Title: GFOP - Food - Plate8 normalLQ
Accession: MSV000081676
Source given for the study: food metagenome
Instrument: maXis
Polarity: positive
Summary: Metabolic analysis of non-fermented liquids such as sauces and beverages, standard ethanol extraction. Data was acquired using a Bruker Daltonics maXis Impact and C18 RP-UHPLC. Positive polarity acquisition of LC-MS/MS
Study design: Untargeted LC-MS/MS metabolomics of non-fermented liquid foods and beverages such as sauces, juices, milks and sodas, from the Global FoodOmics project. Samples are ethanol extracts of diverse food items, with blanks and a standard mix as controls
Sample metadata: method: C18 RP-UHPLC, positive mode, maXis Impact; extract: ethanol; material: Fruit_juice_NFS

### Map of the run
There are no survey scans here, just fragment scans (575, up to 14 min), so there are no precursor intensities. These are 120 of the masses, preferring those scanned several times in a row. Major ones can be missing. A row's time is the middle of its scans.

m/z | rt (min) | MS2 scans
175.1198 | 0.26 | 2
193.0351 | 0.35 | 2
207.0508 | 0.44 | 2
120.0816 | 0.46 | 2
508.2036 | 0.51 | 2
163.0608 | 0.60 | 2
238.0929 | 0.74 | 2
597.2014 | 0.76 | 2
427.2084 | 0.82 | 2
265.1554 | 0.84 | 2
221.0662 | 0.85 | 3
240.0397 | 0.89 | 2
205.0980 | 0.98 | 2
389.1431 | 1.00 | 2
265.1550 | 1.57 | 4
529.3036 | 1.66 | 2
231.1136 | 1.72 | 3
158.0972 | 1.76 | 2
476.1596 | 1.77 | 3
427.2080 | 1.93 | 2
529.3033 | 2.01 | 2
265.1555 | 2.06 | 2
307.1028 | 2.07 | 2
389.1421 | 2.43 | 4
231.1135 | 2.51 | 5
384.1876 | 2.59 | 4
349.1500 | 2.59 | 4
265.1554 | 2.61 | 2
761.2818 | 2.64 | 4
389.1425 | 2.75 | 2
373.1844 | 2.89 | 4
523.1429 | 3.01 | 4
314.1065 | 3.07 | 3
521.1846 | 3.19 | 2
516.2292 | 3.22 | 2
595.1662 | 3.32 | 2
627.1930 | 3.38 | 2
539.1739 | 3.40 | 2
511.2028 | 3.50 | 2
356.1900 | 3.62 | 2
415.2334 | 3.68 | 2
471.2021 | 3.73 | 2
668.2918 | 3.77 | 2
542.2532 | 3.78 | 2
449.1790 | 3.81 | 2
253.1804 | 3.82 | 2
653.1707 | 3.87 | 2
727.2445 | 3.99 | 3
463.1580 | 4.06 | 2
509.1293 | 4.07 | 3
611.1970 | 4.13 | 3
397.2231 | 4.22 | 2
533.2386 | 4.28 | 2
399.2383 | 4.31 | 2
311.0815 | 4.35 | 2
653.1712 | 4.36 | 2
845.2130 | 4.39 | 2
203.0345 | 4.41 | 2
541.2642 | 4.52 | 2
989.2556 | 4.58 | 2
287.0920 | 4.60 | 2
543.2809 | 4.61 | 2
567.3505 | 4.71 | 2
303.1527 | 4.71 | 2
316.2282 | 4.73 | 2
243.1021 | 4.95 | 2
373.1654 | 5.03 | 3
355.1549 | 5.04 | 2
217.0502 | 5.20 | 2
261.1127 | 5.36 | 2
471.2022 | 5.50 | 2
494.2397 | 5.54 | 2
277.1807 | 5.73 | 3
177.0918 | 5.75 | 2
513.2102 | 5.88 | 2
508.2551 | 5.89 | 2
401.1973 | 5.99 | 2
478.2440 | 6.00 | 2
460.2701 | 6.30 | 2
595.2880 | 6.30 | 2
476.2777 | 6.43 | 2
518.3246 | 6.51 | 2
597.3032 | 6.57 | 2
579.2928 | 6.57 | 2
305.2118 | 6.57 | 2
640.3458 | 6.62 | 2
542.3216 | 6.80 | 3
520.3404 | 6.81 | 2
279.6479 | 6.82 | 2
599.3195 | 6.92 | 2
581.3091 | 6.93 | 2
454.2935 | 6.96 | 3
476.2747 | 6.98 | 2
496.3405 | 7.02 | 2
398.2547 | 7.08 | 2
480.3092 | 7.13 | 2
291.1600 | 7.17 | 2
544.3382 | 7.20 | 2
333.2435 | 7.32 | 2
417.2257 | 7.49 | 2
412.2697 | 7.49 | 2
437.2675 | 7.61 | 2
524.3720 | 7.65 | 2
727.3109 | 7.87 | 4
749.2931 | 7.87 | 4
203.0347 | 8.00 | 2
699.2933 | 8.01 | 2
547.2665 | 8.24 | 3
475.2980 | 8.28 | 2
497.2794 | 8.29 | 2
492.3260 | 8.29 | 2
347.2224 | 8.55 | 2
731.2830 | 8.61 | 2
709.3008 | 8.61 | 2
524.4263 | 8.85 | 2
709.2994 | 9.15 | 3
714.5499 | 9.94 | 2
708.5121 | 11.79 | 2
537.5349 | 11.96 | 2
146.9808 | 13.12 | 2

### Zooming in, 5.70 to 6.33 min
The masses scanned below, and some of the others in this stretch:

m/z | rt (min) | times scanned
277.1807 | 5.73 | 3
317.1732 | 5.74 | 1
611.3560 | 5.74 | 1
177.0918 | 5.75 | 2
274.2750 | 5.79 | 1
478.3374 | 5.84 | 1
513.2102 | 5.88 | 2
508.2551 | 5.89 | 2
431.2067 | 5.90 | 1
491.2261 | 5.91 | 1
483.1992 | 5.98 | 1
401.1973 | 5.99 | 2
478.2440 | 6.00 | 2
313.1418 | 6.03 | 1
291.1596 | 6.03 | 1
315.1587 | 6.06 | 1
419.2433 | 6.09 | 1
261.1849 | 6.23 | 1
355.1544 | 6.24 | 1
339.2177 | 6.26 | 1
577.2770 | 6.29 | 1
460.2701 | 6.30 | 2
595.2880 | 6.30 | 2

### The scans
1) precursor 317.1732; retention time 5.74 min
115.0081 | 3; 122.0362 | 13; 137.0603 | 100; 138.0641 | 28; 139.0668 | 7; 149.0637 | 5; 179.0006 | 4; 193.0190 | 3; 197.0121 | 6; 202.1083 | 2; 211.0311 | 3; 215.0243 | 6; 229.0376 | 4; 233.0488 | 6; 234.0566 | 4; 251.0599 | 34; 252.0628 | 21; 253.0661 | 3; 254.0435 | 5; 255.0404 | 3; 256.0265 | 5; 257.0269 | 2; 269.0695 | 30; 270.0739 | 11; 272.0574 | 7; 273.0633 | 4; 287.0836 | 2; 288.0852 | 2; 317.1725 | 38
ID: The ion is C17H26NaO4+. Another ion of the same compound would help confirm this.

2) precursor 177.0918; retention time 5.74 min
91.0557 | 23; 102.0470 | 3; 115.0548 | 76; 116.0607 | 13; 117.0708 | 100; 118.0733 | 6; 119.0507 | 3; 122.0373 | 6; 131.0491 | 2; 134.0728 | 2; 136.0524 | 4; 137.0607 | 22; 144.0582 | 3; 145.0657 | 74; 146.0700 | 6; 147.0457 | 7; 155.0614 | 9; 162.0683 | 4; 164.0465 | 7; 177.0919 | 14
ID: The ion is C11H13O2+.
Annotated peaks:
  115.0548 = C9H7+ (loss of C2H6O2)
  117.0708 = C9H9+ (loss of C2H4O2)
  137.0607 = C8H9O2+ (loss of C3H4)
  145.0657 = C10H9O+ (loss of CH4O)
  177.0919 = C11H13O2+ (precursor)
Structure candidates for C11H12O2 [M+H]+, most likely first:
  4-buta-1,3-dienyl-2-methoxyphenol, C=CC=Cc1ccc(O)c(OC)c1 (0.11)
  something else (0.89)

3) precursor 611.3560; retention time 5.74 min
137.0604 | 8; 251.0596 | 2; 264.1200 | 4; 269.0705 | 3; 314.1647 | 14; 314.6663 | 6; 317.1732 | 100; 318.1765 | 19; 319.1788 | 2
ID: The ion is C34H52NaO8+. Class: Phenols.
Annotated peaks:
  137.0604 = C8H9O2+
  317.1732 = C17H26NaO4+

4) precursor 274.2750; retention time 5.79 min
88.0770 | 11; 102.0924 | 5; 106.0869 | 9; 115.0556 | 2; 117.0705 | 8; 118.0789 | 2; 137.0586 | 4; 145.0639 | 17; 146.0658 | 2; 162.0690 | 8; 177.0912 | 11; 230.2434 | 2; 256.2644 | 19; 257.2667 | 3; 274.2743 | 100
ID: The ion is C16H36NO2+.

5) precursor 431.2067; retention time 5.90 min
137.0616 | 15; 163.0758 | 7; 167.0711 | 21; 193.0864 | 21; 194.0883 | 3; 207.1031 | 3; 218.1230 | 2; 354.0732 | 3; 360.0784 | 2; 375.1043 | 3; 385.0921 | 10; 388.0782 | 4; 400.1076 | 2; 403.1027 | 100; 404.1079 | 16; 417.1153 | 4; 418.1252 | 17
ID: Ion formula probably C24H31O7+. Some main peaks are unassigned, so the spectrum may be mixed.

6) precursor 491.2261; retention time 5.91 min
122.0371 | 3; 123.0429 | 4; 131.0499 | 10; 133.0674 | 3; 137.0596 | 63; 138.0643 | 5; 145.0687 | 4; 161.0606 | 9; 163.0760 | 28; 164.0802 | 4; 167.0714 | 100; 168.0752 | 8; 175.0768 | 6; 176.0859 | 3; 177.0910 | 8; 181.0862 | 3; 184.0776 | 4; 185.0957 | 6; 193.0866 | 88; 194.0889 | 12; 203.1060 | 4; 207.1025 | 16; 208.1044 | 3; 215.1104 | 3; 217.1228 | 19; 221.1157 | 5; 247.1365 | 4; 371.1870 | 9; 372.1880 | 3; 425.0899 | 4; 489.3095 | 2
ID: Tentatively COc1cc(CCC(CC(CCc2cc(OC)c(O)c(OC)c2)OC(C)=O)OC(C)=O)ccc1O (C26H34O9, [M+H]+). Class: Diarylheptanoids.
Annotated peaks:
  131.0499 = C9H7O+
  137.0596 = C8H9O2+
  161.0606 = C10H9O2+
  163.0760 = C10H11O2+
  167.0714 = C9H11O3+
  175.0768 = C11H11O2+
  177.0910 = C11H13O2+
  193.0866 = C11H13O3+
  207.1025 = C12H15O3+
  217.1228 = C14H17O2+
  371.1870 = C22H27O5+
Structure candidates for C26H34O9 [M+H]+, most likely first:
  COc1cc(CCC(CC(CCc2cc(OC)c(O)c(OC)c2)OC(C)=O)OC(C)=O)ccc1O (0.67)
  something else (0.33)

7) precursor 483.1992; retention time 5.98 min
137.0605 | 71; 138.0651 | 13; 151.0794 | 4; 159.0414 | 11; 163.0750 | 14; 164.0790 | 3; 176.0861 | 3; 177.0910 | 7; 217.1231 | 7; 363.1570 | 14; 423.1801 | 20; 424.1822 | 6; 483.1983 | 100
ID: Tentatively Diacetoxy-1,7-bis-(4-hydroxy-3-methoxy-phenyl)heptane, COc1cc(CCC(CC(CCc2ccc(O)c(OC)c2)OC(C)=O)OC(C)=O)ccc1O (C25H32O8, [M+Na]+). Class: Diarylheptanoids.
Annotated peaks:
  137.0605 = C8H9O2+
  159.0414 = C8H8NaO2+
  177.0910 = C11H13O2+
  217.1231 = C14H17O2+
  363.1570 = C21H24NaO4+
  423.1801 = C23H28NaO6+ (loss of C2H4O2)
  483.1983 = C25H32NaO8+ (precursor)
Structure candidates for C25H32O8 [M+Na]+, most likely first:
  Diacetoxy-1,7-bis-(4-hydroxy-3-methoxy-phenyl)heptane, COc1cc(CCC(CC(CCc2ccc(O)c(OC)c2)OC(C)=O)OC(C)=O)ccc1O (0.68)
  something else (0.32)

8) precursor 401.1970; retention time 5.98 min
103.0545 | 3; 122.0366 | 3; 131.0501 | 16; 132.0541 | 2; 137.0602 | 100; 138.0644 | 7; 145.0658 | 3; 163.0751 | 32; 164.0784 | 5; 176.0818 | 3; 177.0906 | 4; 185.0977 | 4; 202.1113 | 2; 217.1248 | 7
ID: The ion is C23H29O6+. Class: Diarylheptanoids.
Annotated peaks:
  131.0501 = C9H7O+
  137.0602 = C8H9O2+
  163.0751 = C10H11O2+
Structure candidates for C23H30O7 [M+H-H2O]+, most likely first:
  COc1cc(CCC(O)CC(CCc2ccc(O)c(OC)c2)OC(C)=O)ccc1O (0.15)
  something else (0.85)

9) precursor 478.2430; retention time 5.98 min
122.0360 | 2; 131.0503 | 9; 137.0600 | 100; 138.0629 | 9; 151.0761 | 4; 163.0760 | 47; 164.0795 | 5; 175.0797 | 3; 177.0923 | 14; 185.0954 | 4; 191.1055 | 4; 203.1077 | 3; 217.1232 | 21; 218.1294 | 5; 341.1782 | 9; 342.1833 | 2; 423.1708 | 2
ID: Comes out with scan 7, and together they fit one molecule, C25H32O8, as [M+Na]+ there and [M+NH4]+ here. Tentatively Diacetoxy-1,7-bis-(4-hydroxy-3-methoxy-phenyl)heptane, COc1cc(CCC(CC(CCc2ccc(O)c(OC)c2)OC(C)=O)OC(C)=O)ccc1O (C25H32O8, [M+NH4]+). Class: Diarylheptanoids.
Annotated peaks:
  131.0503 = C9H7O+
  137.0600 = C8H9O2+
  163.0760 = C10H11O2+
  177.0923 = C11H13O2+
  217.1232 = C14H17O2+
Structure candidates for C25H32O8 [M+NH4]+, most likely first:
  Diacetoxy-1,7-bis-(4-hydroxy-3-methoxy-phenyl)heptane, COc1cc(CCC(CC(CCc2ccc(O)c(OC)c2)OC(C)=O)OC(C)=O)ccc1O (0.60)
  something else (0.40)

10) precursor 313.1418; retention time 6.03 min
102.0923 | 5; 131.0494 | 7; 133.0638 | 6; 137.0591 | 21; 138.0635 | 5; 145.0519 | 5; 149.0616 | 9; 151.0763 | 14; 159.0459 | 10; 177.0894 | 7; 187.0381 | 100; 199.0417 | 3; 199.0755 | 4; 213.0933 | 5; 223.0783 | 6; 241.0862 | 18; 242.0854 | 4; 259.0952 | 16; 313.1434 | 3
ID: Likely formula C17H22O4 ([M+Na]+, ion C17H22NaO4+). Another ion of the same compound would help confirm this.
Annotated peaks:
  131.0494 = C9H7O+
  133.0638 = C7H10NaO+
  151.0763 = C9H11O2+
  177.0894 = C9H14NaO2+
  187.0381 = C9H8NaO3+
  259.0952 = C13H16NaO4+ (loss of C4H6)
  313.1434 = C17H22NaO4+ (precursor)

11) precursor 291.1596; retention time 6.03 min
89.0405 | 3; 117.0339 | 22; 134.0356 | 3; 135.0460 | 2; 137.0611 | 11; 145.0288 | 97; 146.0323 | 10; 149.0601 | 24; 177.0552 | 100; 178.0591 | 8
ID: Appears at about the same time as scan 10, and the two masses fit one molecule, C17H22O4, as [M+Na]+ there and [M+H]+ here. The ion is then C17H23O4+.
Annotated peaks:
  117.0339 = C8H5O+
  137.0611 = C8H9O2+
  145.0288 = C9H5O2+
  149.0601 = C9H9O2+
  177.0552 = C10H9O3+
Structure candidates for C17H22O4 [M+H]+, most likely first:
  [6]-Dehydrogingerdione, CCCCCC(=O)CC(=O)C=Cc1ccc(O)c(OC)c1 (0.33)
  something else (0.67)

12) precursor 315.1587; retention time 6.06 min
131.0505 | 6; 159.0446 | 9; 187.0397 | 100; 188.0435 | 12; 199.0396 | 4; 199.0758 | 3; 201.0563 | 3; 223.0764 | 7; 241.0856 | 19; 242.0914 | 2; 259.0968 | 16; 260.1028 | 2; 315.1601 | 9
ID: Neutral formula C19H22O4 ([M+H]+); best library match 2-(2-hydroxypropan-2-yl)-9-(3-methylbut-2-enyl)-2,3-dihydrofuro[3,2-g]chromen-7-one, SMILES c12oc(=O)ccc1cc1c(c2CC=C(C)C)OC(C(C)(C)O)C1. Belongs to Coumarins and derivatives.
Annotated peaks:
  131.0505 = C9H7O+
  159.0446 = C10H7O2+
  187.0397 = C11H7O3+
  199.0396 = C12H7O3+
  199.0758 = C13H11O2+
  201.0563 = C12H9O3+
  241.0856 = C15H13O3+ (loss of C4H10O)
  259.0968 = C15H15O4+ (loss of C4H8)
  315.1601 = C19H23O4+ (precursor)

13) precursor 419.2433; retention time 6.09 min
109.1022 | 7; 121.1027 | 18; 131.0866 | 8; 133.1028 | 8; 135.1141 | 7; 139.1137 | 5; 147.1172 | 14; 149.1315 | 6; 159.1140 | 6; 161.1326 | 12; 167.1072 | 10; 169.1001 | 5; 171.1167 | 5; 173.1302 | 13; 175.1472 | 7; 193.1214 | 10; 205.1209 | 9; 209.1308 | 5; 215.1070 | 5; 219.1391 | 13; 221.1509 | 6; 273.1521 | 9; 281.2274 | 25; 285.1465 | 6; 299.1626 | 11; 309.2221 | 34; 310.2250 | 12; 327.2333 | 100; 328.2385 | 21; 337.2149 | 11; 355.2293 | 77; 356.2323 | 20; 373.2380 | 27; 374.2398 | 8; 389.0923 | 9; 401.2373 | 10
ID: Tentatively CC(C)C1=CC23CCC4C(C)(C(=O)O)CCCC4(C)C2CC1C(C(=O)O)C3C(=O)O (C24H34O6, [M+H]+).
Annotated peaks:
  109.1022 = C8H13+
  131.0866 = C10H11+
  147.1172 = C11H15+
  161.1326 = C12H17+
  167.1072 = C10H15O2+
  171.1167 = C13H15+
  215.1070 = C14H15O2+
  219.1391 = C14H19O2+
  281.2274 = C21H29+
  309.2221 = C22H29O+
  327.2333 = C22H31O2+ (loss of C2H4O4)
  355.2293 = C23H31O3+ (loss of CH2O2 + H2O)
  373.2380 = C23H33O4+ (loss of CH2O2)
Structure candidates for C24H34O6 [M+H]+, most likely first:
  CC(C)C1=CC23CCC4C(C)(C(=O)O)CCCC4(C)C2CC1C(C(=O)O)C3C(=O)O (0.56)
  CC(C)C12C=C3C(CC4C(C)(C(=O)O)CCCC4(C)C3CC1)C(C(=O)O)C2C(=O)O (0.07)
  CC(C)C1=CC23CCC4C(C)(C(=O)O)CCCC4(C)C2CC1C(OC=O)C3OC=O (0.05)
  CC(C)C1=CC23CCC4C(C)(C(=O)O)CCCC4(C)C2CC1C(OC=O)C3C(=O)O (0.05)
  something else (0.27)

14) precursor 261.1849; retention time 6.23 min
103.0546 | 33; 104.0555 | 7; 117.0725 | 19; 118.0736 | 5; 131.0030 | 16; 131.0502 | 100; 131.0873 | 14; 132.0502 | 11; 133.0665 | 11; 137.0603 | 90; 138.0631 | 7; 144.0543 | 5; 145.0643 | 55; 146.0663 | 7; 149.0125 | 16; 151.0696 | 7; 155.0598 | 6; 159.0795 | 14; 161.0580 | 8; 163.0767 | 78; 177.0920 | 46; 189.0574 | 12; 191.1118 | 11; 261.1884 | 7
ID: Candidate ion formulas, none certain: C17H25O2+, score 0.54. Assuming C17H25O2+: fragment formulas: 177.0920 C11H13O2+, 163.0767 C10H11O2+, 137.0603 C8H9O2+, 131.0502 C9H7O+, 103.0546 C8H7+. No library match.

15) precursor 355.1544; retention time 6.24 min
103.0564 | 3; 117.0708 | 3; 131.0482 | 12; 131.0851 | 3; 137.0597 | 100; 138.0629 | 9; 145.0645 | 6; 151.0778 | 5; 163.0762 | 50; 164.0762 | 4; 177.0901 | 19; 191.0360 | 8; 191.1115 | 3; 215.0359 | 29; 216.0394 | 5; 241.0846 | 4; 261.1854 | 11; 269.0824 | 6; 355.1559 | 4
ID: Likely formula C21H22O5 ([M+H]+, ion C21H23O5+).
Annotated peaks:
  137.0597 = C8H9O2+
  145.0645 = C10H9O+
  163.0762 = C10H11O2+
  215.0359 = C12H7O4+
  269.0824 = C16H13O4+ (loss of C5H10O)
  355.1559 = C21H23O5+ (precursor)

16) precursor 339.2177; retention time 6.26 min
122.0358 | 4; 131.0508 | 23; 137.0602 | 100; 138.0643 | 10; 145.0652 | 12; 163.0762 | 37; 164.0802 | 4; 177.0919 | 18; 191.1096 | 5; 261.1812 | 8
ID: Likely formula C19H30O5 ([M+H]+, ion C19H31O5+).
Annotated peaks:
  137.0602 = C8H9O2+
  145.0652 = C10H9O+
  163.0762 = C10H11O2+
  177.0919 = C11H13O2+
Structure candidates for C19H30O5 [M+H]+, most likely first:
  [6]-Gingerdiol 3-monoacetate, CCCCCC(O)CC(CCc1ccc(O)c(OC)c1)OC(C)=O (0.08)
  CCCCCC(CC(O)CCc1ccc(O)c(OC)c1)OC(C)=O (0.06)
  something else (0.86)

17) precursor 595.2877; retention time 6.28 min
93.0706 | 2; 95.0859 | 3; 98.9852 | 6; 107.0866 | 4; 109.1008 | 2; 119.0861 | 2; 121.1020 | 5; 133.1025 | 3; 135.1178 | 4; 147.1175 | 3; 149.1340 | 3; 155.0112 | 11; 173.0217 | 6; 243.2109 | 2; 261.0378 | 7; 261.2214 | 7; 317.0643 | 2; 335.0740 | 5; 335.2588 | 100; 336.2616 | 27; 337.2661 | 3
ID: Probably LPI 18:3, C27H47O12P, as [M+H]+.
Annotated peaks:
  98.9852 = H4O4P+
  121.1020 = C9H13+
  155.0112 = C3H8O5P+
  173.0217 = C3H10O6P+
  261.0378 = C6H14O9P+
  261.2214 = C18H29O+
  335.0740 = C9H20O11P+
  335.2588 = C21H35O3+

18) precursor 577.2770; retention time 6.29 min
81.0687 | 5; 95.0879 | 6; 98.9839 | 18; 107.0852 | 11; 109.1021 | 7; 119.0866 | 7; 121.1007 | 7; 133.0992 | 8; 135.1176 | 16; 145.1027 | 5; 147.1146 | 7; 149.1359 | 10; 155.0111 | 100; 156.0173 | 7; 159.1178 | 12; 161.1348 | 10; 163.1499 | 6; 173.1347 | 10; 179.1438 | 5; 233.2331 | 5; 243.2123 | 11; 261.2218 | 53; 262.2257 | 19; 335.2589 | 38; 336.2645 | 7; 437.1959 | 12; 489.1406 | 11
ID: Elutes with scan 17, and together they fit one molecule, C27H47O12P, as [M+H]+ there and [M+H-H2O]+ here. The ion is then C27H46O11P+.
Annotated peaks:
  98.9839 = H4O4P+
  107.0852 = C8H11+
  109.1021 = C8H13+
  119.0866 = C9H11+
  121.1007 = C9H13+
  135.1176 = C10H15+
  145.1027 = C11H13+
  155.0111 = C3H8O5P+
  159.1178 = C12H15+
  179.1438 = C12H19O+
  243.2123 = C18H27+
  261.2218 = C18H29O+
  335.2589 = C21H35O3+
  437.1959 = C19H34O9P+

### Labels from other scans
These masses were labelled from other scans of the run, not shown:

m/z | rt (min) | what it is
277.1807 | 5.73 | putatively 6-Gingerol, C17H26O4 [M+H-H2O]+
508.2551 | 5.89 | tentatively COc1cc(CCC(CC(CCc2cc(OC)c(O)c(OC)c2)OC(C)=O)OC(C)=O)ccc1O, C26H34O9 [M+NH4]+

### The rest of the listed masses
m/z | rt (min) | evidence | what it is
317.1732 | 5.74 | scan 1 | probably C17H26NaO4+
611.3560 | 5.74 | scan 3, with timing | probably [2M+Na]+ of the molecule that gives 277.1807 (putatively 6-Gingerol)
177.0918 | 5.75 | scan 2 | C11H13O2+
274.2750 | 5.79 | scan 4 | probably C16H36NO2+
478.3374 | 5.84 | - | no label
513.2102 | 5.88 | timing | probably [M+Na]+ of the molecule that gives 508.2551 (C26H34O9)
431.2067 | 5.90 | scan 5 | tentatively C24H31O7+ (the spectrum may be mixed)
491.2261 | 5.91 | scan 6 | tentatively COc1cc(CCC(CC(CCc2cc(OC)c(O)c(OC)c2)OC(C)=O)OC(C)=O)ccc1O, C26H34O9 [M+H]+
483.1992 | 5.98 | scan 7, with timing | probably [M+Na]+ of the molecule that gives 478.2440 (C25H32O8)
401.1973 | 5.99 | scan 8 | C23H29O6+
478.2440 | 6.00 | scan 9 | tentatively Diacetoxy-1,7-bis-(4-hydroxy-3-methoxy-phenyl)heptane, C25H32O8 [M+NH4]+
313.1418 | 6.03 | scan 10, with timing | probably [M+Na]+ of the molecule that gives 291.1596 (C17H22O4)
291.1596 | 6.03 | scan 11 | probably C17H22O4 [M+H]+
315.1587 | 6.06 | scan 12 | putatively 2-(2-hydroxypropan-2-yl)-9-(3-methylbut-2-enyl)-2,3-dihydrofuro[3,2-g]chromen-7-one, C19H22O4 [M+H]+
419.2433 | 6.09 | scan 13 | tentatively CC(C)C1=CC23CCC4C(C)(C(=O)O)CCCC4(C)C2CC1C(C(=O)O)C3C(=O)O, C24H34O6 [M+H]+
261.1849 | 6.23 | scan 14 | no label
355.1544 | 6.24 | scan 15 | probably C21H22O5 [M+H]+
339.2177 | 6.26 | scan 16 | probably C19H30O5 [M+H]+
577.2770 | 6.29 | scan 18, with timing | probably [M+H-H2O]+ of the molecule that gives 595.2880 (likely LPI 18:3)
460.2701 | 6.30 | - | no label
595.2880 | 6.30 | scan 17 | likely LPI 18:3, C27H47O12P [M+H]+

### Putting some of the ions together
- At 5.73 min, 2 masses probably come from one molecule, putatively 6-Gingerol (C17H26O4): 277.1807 [M+H-H2O]+ and 611.3560 [2M+Na]+.
- At 5.89 min, 2 masses probably come from one molecule, tentatively COc1cc(CCC(CC(CCc2cc(OC)c(O)c(OC)c2)OC(C)=O)OC(C)=O)ccc1O (C26H34O9): 508.2551 [M+NH4]+ and 513.2102 [M+Na]+.
- At 6.00 min, 2 masses probably come from one molecule, tentatively Diacetoxy-1,7-bis-(4-hydroxy-3-methoxy-phenyl)heptane (C25H32O8): 478.2440 [M+NH4]+ and 483.1992 [M+Na]+.
- At 6.03 min, 2 masses probably come from one molecule, C17H22O4: 291.1596 [M+H]+ and 313.1418 [M+Na]+.
- At 6.30 min, 2 masses probably come from one molecule, likely LPI 18:3 (C27H47O12P): 595.2880 [M+H]+ and 577.2770 [M+H-H2O]+.